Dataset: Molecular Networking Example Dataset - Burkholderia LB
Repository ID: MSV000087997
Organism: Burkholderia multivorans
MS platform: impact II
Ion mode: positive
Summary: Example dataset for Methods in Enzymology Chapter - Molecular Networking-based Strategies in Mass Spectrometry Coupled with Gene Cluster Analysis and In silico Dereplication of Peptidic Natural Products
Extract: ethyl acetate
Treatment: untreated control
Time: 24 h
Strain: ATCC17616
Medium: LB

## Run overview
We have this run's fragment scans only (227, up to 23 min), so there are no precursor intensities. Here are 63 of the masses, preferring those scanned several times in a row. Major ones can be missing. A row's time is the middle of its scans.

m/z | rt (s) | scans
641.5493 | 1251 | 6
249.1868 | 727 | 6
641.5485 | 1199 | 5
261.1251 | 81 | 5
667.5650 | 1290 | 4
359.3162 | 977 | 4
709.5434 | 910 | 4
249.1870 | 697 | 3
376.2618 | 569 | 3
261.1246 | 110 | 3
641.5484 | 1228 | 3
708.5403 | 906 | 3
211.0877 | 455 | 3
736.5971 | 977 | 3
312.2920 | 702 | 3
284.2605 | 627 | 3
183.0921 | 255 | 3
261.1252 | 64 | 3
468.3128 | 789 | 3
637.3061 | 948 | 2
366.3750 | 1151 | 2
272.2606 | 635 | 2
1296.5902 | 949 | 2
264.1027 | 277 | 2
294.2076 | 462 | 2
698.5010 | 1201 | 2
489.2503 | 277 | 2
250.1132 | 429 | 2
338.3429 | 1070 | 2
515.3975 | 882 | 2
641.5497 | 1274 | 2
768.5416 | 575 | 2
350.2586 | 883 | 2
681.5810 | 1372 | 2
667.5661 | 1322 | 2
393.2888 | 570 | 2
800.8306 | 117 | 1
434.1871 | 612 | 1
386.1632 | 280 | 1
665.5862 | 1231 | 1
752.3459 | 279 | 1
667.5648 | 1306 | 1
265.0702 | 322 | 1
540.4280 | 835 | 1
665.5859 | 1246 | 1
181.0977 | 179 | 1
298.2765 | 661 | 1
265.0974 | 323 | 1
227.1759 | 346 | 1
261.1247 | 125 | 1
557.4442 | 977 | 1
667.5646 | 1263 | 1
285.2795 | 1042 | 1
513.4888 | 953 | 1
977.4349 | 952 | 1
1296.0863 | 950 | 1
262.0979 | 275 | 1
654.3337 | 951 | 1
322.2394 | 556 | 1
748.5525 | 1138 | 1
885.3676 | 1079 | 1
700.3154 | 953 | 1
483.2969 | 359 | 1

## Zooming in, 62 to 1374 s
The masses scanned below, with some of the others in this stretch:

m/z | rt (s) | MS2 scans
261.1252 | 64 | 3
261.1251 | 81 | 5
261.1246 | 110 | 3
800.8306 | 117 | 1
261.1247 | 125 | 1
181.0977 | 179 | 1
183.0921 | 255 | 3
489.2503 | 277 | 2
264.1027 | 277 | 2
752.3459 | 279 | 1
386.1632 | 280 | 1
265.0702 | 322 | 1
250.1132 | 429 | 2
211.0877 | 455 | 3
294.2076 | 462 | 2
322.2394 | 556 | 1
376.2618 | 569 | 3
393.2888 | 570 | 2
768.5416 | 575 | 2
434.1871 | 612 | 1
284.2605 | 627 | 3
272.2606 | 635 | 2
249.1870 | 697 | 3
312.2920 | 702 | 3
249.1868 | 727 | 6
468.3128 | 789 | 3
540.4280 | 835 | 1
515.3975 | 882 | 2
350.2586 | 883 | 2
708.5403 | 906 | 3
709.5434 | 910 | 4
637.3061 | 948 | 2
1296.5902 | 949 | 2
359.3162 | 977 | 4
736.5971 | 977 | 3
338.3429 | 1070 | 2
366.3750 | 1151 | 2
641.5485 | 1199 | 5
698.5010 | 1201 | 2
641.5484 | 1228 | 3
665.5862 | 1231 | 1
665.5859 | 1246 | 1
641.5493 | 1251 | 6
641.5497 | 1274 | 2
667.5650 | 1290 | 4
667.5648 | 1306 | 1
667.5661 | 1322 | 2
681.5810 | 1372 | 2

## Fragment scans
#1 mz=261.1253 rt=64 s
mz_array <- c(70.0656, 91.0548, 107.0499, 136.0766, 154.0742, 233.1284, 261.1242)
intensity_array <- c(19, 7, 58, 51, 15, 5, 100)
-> Formula C14H16N2O3, ion [M+H]+. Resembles cyclo(tyrosyl-prolyl) (O=C1C(Cc2ccc(O)cc2)N=C(O)C2CCCN12) but not peak for peak; possibly an isomer. Class: Organic acids and derivatives / Carboxylic acids and derivatives.
Annotated peaks: 70.0656 C4H8N+; 107.0499 C7H7O+; 136.0766 C8H10NO+; 233.1284 C13H17N2O2+; 261.1242 C14H17N2O3+ (precursor)

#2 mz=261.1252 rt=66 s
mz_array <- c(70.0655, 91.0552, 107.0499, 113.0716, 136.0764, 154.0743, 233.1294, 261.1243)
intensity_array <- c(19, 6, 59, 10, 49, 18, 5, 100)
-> [M+H]+ of C14H16N2O3. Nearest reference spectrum cyclo(tyrosyl-prolyl), O=C1C(Cc2ccc(O)cc2)N=C(O)C2CCCN12; the fit is partial, so an isomer is as likely. Class: Carboxylic acids and derivatives.
Annotated peaks: 70.0655 C4H8N+; 91.0552 C7H7+; 107.0499 C7H7O+; 113.0716 C5H9N2O+; 136.0764 C8H10NO+; 233.1294 C13H17N2O2+; 261.1243 C14H17N2O3+ (precursor)

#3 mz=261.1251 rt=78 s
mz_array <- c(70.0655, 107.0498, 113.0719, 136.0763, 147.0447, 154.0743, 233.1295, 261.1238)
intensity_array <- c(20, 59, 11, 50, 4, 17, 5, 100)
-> Neutral formula C14H16N2O3 ([M+H]+); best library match cyclo(tyrosyl-prolyl), SMILES c1(O)ccc(CC2N=C(O)C3CCCN3C2=O)cc1. Isomers are not excluded.
Annotated peaks: 70.0655 C4H8N+ pyrrolinium (proline/pyrrolidine immonium); 107.0498 C7H7O+ hydroxybenzyl; 113.0719 C5H9N2O+; 136.0763 C8H10NO+ tyrosine immonium; 147.0447 C9H7O2+; 233.1295 C13H17N2O2+; 261.1238 C14H17N2O3+ (precursor)

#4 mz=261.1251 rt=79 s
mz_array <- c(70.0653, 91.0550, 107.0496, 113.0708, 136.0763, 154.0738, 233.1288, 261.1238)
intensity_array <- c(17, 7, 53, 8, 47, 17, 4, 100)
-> Formula C14H16N2O3, ion [M+H]+. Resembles cyclo(tyrosyl-prolyl) (O=C1C(Cc2ccc(O)cc2)N=C(O)C2CCCN12) but not peak for peak; possibly an isomer.
Annotated peaks: 70.0653 C4H8N+; 91.0550 C7H7+; 107.0496 C7H7O+; 113.0708 C5H9N2O+; 136.0763 C8H10NO+; 233.1288 C13H17N2O2+; 261.1238 C14H17N2O3+ (precursor)

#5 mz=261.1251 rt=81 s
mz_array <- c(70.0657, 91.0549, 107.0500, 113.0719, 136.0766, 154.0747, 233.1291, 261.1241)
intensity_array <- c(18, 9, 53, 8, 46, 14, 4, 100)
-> Tentative: cyclo(tyrosyl-prolyl) (C14H16N2O3, [M+H]+), O=C1C(Cc2ccc(O)cc2)N=C(O)C2CCCN12, or a close isomer.
Annotated peaks: 70.0657 C4H8N+; 91.0549 C7H7+; 107.0500 C7H7O+; 113.0719 C5H9N2O+; 136.0766 C8H10NO+; 233.1291 C13H17N2O2+; 261.1241 C14H17N2O3+ (precursor)

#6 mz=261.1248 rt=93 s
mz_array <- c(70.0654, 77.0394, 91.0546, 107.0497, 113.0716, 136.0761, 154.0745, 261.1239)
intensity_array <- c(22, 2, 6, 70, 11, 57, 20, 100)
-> Tentative: cyclo(tyrosyl-prolyl) (C14H16N2O3, [M+H]+), O=C1C(Cc2ccc(O)cc2)N=C(O)C2CCCN12, or a close isomer. Class: Carboxylic acids and derivatives.
Annotated peaks: 70.0654 C4H8N+; 91.0546 C7H7+; 107.0497 C7H7O+; 113.0716 C5H9N2O+; 136.0761 C8H10NO+; 261.1239 C14H17N2O3+ (precursor)

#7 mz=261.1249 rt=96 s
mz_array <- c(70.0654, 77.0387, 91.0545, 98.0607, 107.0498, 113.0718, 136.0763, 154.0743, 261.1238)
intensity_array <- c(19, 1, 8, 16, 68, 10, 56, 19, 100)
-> cyclo(tyrosyl-prolyl), C14H16N2O3, [M+H]+, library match (level 2). SMILES C1(=O)C(Cc2ccc(O)cc2)N=C(O)C2CCCN12.
Annotated peaks: 70.0654 C4H8N+ pyrrolinium (proline/pyrrolidine immonium); 91.0545 C7H7+ benzyl/tropylium; 98.0607 C5H8NO+; 107.0498 C7H7O+ hydroxybenzyl; 113.0718 C5H9N2O+; 136.0763 C8H10NO+ tyrosine immonium; 261.1238 C14H17N2O3+ (precursor)

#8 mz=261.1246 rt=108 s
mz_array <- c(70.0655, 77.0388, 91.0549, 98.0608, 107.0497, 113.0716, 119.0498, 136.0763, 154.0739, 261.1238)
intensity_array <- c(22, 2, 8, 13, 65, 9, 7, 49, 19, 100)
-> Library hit: cyclo(tyrosyl-prolyl); C14H16N2O3; [M+H]+; O=C1C(Cc2ccc(O)cc2)N=C(O)C2CCCN12. Stereochemistry is not determined. Belongs to Carboxylic acids and derivatives.
Annotated peaks: 70.0655 C4H8N+ pyrrolinium (proline/pyrrolidine immonium); 91.0549 C7H7+ benzyl/tropylium; 98.0608 C5H8NO+; 107.0497 C7H7O+ hydroxybenzyl; 113.0716 C5H9N2O+; 119.0498 C8H7O+; 136.0763 C8H10NO+ tyrosine immonium; 261.1238 C14H17N2O3+ (precursor)

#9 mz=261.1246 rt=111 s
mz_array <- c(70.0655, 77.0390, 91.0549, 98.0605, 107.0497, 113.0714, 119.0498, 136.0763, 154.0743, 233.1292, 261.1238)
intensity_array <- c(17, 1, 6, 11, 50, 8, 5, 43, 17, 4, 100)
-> Level 2: cyclo(tyrosyl-prolyl) | C14H16N2O3 | [M+H]+ | O=C1C(Cc2ccc(O)cc2)N=C(O)C2CCCN12. Belongs to Organic acids and derivatives / Carboxylic acids and derivatives.
Annotated peaks: 70.0655 C4H8N+ pyrrolinium (proline/pyrrolidine immonium); 91.0549 C7H7+ benzyl/tropylium; 98.0605 C5H8NO+; 107.0497 C7H7O+ hydroxybenzyl; 113.0714 C5H9N2O+; 119.0498 C8H7O+; 136.0763 C8H10NO+ tyrosine immonium; 233.1292 C13H17N2O2+; 261.1238 C14H17N2O3+ (precursor)

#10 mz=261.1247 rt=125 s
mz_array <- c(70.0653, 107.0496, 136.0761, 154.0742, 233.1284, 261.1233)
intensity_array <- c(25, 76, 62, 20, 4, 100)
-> cyclo(tyrosyl-prolyl), C14H16N2O3, [M+H]+, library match (level 2). SMILES O=C1C(Cc2ccc(O)cc2)N=C(O)C2CCCN12. Belongs to Organic acids and derivatives > Carboxylic acids and derivatives.
Annotated peaks: 70.0653 C4H8N+ pyrrolinium (proline/pyrrolidine immonium); 107.0496 C7H7O+ hydroxybenzyl; 136.0761 C8H10NO+ tyrosine immonium; 233.1284 C13H17N2O2+; 261.1233 C14H17N2O3+ (precursor)

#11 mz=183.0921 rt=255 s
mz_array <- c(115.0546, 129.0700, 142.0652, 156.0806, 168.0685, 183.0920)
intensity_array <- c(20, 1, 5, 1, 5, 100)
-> [M+H]+ of C12H10N2: Harman, Cc1nccc2c1[nH]c1ccccc12.
Possible structures for C12H10N2 [M+H]+ (probability): 0.92 Harman, Cc1nccc2c1[nH]c1ccccc12; 0.08 not listed
Annotated peaks: 115.0546 C9H7+; 142.0652 C10H8N+; 156.0806 C11H10N+; 183.0920 C12H11N2+ (precursor)

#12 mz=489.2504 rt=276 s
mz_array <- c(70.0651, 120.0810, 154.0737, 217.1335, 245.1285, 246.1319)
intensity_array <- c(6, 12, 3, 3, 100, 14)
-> Composition C28H33N4O4+; not identified further.
Annotated peaks: 70.0651 C4H8N+; 120.0810 C8H10N+; 245.1285 C14H17N2O2+

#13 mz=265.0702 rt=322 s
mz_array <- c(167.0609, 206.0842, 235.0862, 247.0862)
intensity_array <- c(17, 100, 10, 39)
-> Composition C12H10N4NaO2+; not identified further. This ion alone may not settle the call.

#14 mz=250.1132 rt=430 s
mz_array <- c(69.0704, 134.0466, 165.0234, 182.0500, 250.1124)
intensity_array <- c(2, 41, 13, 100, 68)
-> C11H16N5S+; most likely C11H15N5S as [M+H]+. No structure assigned. Class: Imidazopyrimidines.
Possible structures for C11H15N5S [M+H]+ (probability): 0.34 N-(3-methylbut-2-enyl)-2-methylsulfanyl-7H-purin-6-amine, CSc1nc(NCC=C(C)C)c2[nH]cnc2n1; 0.66 not listed
Annotated peaks: 134.0466 C5H4N5+; 165.0234 C6H5N4S+; 182.0500 C6H8N5S+; 250.1124 C11H16N5S+ (precursor)

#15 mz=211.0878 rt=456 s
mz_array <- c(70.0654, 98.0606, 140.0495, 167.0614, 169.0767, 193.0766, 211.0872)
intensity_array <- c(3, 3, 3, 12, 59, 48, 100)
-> [M+H]+ of C13H10N2O: 1-acetyl beta carboline, CC(=O)c1nccc2c1[nH]c1ccccc12. Class: Harmala alkaloids.
Possible structures for C13H10N2O [M+H]+ (probability): 0.92 1-acetyl beta carboline, CC(=O)c1nccc2c1[nH]c1ccccc12; 0.08 not listed
Annotated peaks: 140.0495 C10H6N+; 167.0614 C11H7N2+; 169.0767 C11H9N2+; 193.0766 C13H9N2+; 211.0872 C13H11N2O+ (precursor)

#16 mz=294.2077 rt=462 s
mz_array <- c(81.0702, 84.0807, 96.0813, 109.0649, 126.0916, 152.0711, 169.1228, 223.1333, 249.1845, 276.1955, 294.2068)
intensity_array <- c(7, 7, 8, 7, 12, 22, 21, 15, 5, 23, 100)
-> C17H28NO3+; most likely C17H27NO3 as [M+H]+. No structure assigned.
Annotated peaks: 81.0702 C6H9+; 84.0807 C5H10N+; 96.0813 C6H10N+; 109.0649 C7H9O+; 126.0916 C7H12NO+; 152.0711 C8H10NO2+; 169.1228 C10H17O2+; 223.1333 C13H19O3+; 249.1845 C16H25O2+; 276.1955 C17H26NO2+; 294.2068 C17H28NO3+ (precursor)

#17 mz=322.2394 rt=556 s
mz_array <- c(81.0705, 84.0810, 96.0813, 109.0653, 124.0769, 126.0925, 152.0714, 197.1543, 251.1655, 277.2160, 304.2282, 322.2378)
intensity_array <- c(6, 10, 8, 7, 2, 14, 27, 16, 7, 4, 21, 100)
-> C19H32NO3+; most likely C19H31NO3 as [M+H]+. No structure assigned.
Annotated peaks: 81.0705 C6H9+; 84.0810 C5H10N+; 96.0813 C6H10N+; 109.0653 C7H9O+; 124.0769 C7H10NO+; 126.0925 C7H12NO+; 152.0714 C8H10NO2+; 197.1543 C12H21O2+; 251.1655 C15H23O3+; 277.2160 C18H29O2+; 304.2282 C19H30NO2+; 322.2378 C19H32NO3+ (precursor)

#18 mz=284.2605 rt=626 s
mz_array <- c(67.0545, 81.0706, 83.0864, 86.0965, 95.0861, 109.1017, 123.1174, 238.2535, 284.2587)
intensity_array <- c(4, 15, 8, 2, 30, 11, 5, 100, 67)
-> C17H34NO2+; most likely C17H33NO2 as [M+H]+. No structure assigned.
Possible structures for C17H33NO2 [M+H]+ (probability): 0.09 CCCCCCCCCCCC1CCCC(C(=O)O)N1 (in silico); 0.08 CCCCCCC=CCCCCCCCC(N)C(=O)O (in silico); 0.08 5-dodecylpyrrolidine-2-carboxylic acid, CCCCCCCCCCCCC1CCC(C(=O)O)N1; 0.75 not listed
Annotated peaks: 67.0545 C5H7+; 81.0706 C6H9+; 83.0864 C6H11+; 95.0861 C7H11+; 109.1017 C8H13+; 123.1174 C9H15+; 238.2535 C16H32N+; 284.2587 C17H34NO2+ (precursor)

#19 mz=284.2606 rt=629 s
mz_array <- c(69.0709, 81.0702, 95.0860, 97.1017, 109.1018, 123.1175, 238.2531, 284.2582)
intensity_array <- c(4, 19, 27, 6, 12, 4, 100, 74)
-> C17H34NO2+; most likely C17H33NO2 as [M+H]+. No structure assigned.
Possible structures for C17H33NO2 [M+H]+ (probability): 0.09 CCCCCCCCCCCC1CCCC(C(=O)O)N1 (in silico); 0.08 CCCCCCC=CCCCCCCCC(N)C(=O)O (in silico); 0.08 5-dodecylpyrrolidine-2-carboxylic acid, CCCCCCCCCCCCC1CCC(C(=O)O)N1; 0.75 not listed
Annotated peaks: 81.0702 C6H9+; 95.0860 C7H11+; 97.1017 C7H13+; 109.1018 C8H13+; 123.1175 C9H15+; 238.2531 C16H32N+; 284.2582 C17H34NO2+ (precursor)

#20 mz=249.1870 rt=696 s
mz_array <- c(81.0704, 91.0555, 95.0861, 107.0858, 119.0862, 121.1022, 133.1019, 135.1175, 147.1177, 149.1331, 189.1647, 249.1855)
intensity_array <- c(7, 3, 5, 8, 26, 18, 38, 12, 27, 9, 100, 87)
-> Composition C16H25O2+; not identified further.
Annotated peaks: 81.0704 C6H9+; 95.0861 C7H11+; 107.0858 C8H11+; 119.0862 C9H11+; 121.1022 C9H13+; 133.1019 C10H13+; 135.1175 C10H15+; 147.1177 C11H15+; 149.1331 C11H17+; 189.1647 C14H21+; 249.1855 C16H25O2+ (precursor)

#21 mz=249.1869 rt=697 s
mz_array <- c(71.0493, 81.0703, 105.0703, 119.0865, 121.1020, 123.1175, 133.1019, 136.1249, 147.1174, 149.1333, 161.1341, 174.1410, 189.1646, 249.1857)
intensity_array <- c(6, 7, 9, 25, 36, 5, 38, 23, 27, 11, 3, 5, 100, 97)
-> Composition C16H25O2+; not identified further.
Annotated peaks: 71.0493 C4H7O+; 81.0703 C6H9+; 105.0703 C8H9+; 119.0865 C9H11+; 121.1020 C9H13+; 123.1175 C9H15+; 133.1019 C10H13+; 147.1174 C11H15+; 149.1333 C11H17+; 189.1646 C14H21+; 249.1857 C16H25O2+ (precursor)

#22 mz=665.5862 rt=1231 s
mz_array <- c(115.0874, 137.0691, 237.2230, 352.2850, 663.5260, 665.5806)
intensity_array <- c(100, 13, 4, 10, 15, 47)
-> C40H77N2O5+; most likely C40H76N2O5 as [M+H]+. No structure assigned. Class: Carboxylic acids and derivatives.
Possible structures for C40H76N2O5 [M+H]+ (probability): 0.22 CCCCCCCCCCCCCC(CC(=O)NC(CCCN)C(=O)O)OC(=O)CCCCCCCCCC1CC1CCCCCC; 0.10 CCCCCCCCCC=CCCCCCCCC(=O)OC(CCCCCCCC)CCCCCCC(=O)NC(CCCN)C(=O)O; 0.68 not listed
Annotated peaks: 115.0874 C5H11N2O+; 137.0691 C7H9N2O+; 237.2230 C16H29O+; 352.2850 C21H38NO3+; 665.5806 C40H77N2O5+ (precursor)

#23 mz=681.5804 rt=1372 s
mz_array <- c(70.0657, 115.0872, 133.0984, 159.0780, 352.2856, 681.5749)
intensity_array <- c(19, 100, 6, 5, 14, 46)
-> Tentatively CCCCCCCCCCCCCC(CC(=O)NC(CCCN)C(=O)O)OC(=O)CC(O)CCCCCCCC1CC1CCCCCC or a related isomer (C40H76N2O6, [M+H]+).
Annotated peaks: 70.0657 C4H8N+; 115.0872 C5H11N2O+; 133.0984 C5H13N2O2+; 352.2856 C21H38NO3+; 681.5749 C40H77N2O6+ (precursor)

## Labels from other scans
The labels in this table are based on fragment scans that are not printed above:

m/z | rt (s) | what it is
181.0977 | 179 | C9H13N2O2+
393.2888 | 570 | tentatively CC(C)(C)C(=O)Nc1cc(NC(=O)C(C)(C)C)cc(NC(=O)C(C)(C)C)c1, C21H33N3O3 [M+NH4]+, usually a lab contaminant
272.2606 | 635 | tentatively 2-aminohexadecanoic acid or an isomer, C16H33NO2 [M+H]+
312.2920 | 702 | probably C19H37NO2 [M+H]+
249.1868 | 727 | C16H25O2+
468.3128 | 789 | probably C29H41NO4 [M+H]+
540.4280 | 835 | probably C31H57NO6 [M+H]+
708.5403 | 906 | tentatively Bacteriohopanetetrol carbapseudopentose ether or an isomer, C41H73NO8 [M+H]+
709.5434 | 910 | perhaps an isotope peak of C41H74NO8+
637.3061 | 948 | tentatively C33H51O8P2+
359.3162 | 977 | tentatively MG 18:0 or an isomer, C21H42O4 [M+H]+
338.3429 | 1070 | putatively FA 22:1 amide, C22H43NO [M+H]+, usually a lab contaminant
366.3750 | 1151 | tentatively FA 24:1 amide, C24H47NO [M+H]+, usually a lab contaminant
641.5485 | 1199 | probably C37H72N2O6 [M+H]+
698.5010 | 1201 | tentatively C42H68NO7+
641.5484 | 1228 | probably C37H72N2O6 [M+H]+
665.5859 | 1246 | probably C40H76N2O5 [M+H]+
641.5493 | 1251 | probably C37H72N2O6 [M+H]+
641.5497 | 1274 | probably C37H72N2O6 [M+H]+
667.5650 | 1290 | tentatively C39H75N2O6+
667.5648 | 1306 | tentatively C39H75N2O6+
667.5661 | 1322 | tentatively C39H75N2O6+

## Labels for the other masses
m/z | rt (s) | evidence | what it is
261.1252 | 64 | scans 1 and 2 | tentatively cyclo(tyrosyl-prolyl) or an isomer, C14H16N2O3 [M+H]+
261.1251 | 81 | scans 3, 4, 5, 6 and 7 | putatively cyclo(tyrosyl-prolyl), C14H16N2O3 [M+H]+
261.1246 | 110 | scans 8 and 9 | putatively cyclo(tyrosyl-prolyl), C14H16N2O3 [M+H]+
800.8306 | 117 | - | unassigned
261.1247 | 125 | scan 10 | putatively cyclo(tyrosyl-prolyl), C14H16N2O3 [M+H]+
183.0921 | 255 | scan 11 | Harman, C12H10N2 [M+H]+
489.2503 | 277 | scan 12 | C28H33N4O4+
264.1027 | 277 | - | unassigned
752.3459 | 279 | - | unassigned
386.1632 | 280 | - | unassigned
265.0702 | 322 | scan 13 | probably C12H10N4NaO2+
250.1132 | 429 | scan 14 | probably C11H15N5S [M+H]+
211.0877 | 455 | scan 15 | 1-acetyl beta carboline, C13H10N2O [M+H]+
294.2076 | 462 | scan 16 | probably C17H27NO3 [M+H]+
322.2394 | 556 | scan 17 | probably C19H31NO3 [M+H]+
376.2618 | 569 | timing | probably [M+H]+ of the molecule that gives 393.2888 (C21H33N3O3), usually a lab contaminant
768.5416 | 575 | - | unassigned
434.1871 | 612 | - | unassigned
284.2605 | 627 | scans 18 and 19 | probably C17H33NO2 [M+H]+
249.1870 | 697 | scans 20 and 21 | C16H25O2+
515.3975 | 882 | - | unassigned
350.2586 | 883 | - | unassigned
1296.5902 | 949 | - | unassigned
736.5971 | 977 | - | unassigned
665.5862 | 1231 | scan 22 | probably C40H76N2O5 [M+H]+
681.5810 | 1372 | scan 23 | tentatively CCCCCCCCCCCCCC(CC(=O)NC(CCCN)C(=O)O)OC(=O)CC(O)CCCCCCCC1CC1CCCCCC or an isomer, C40H76N2O6 [M+H]+

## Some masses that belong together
- At 570 s, 2 masses probably come from one molecule, tentatively CC(C)(C)C(=O)Nc1cc(NC(=O)C(C)(C)C)cc(NC(=O)C(C)(C)C)c1 (C21H33N3O3), usually a lab contaminant: 393.2888 [M+NH4]+ and 376.2618 [M+H]+.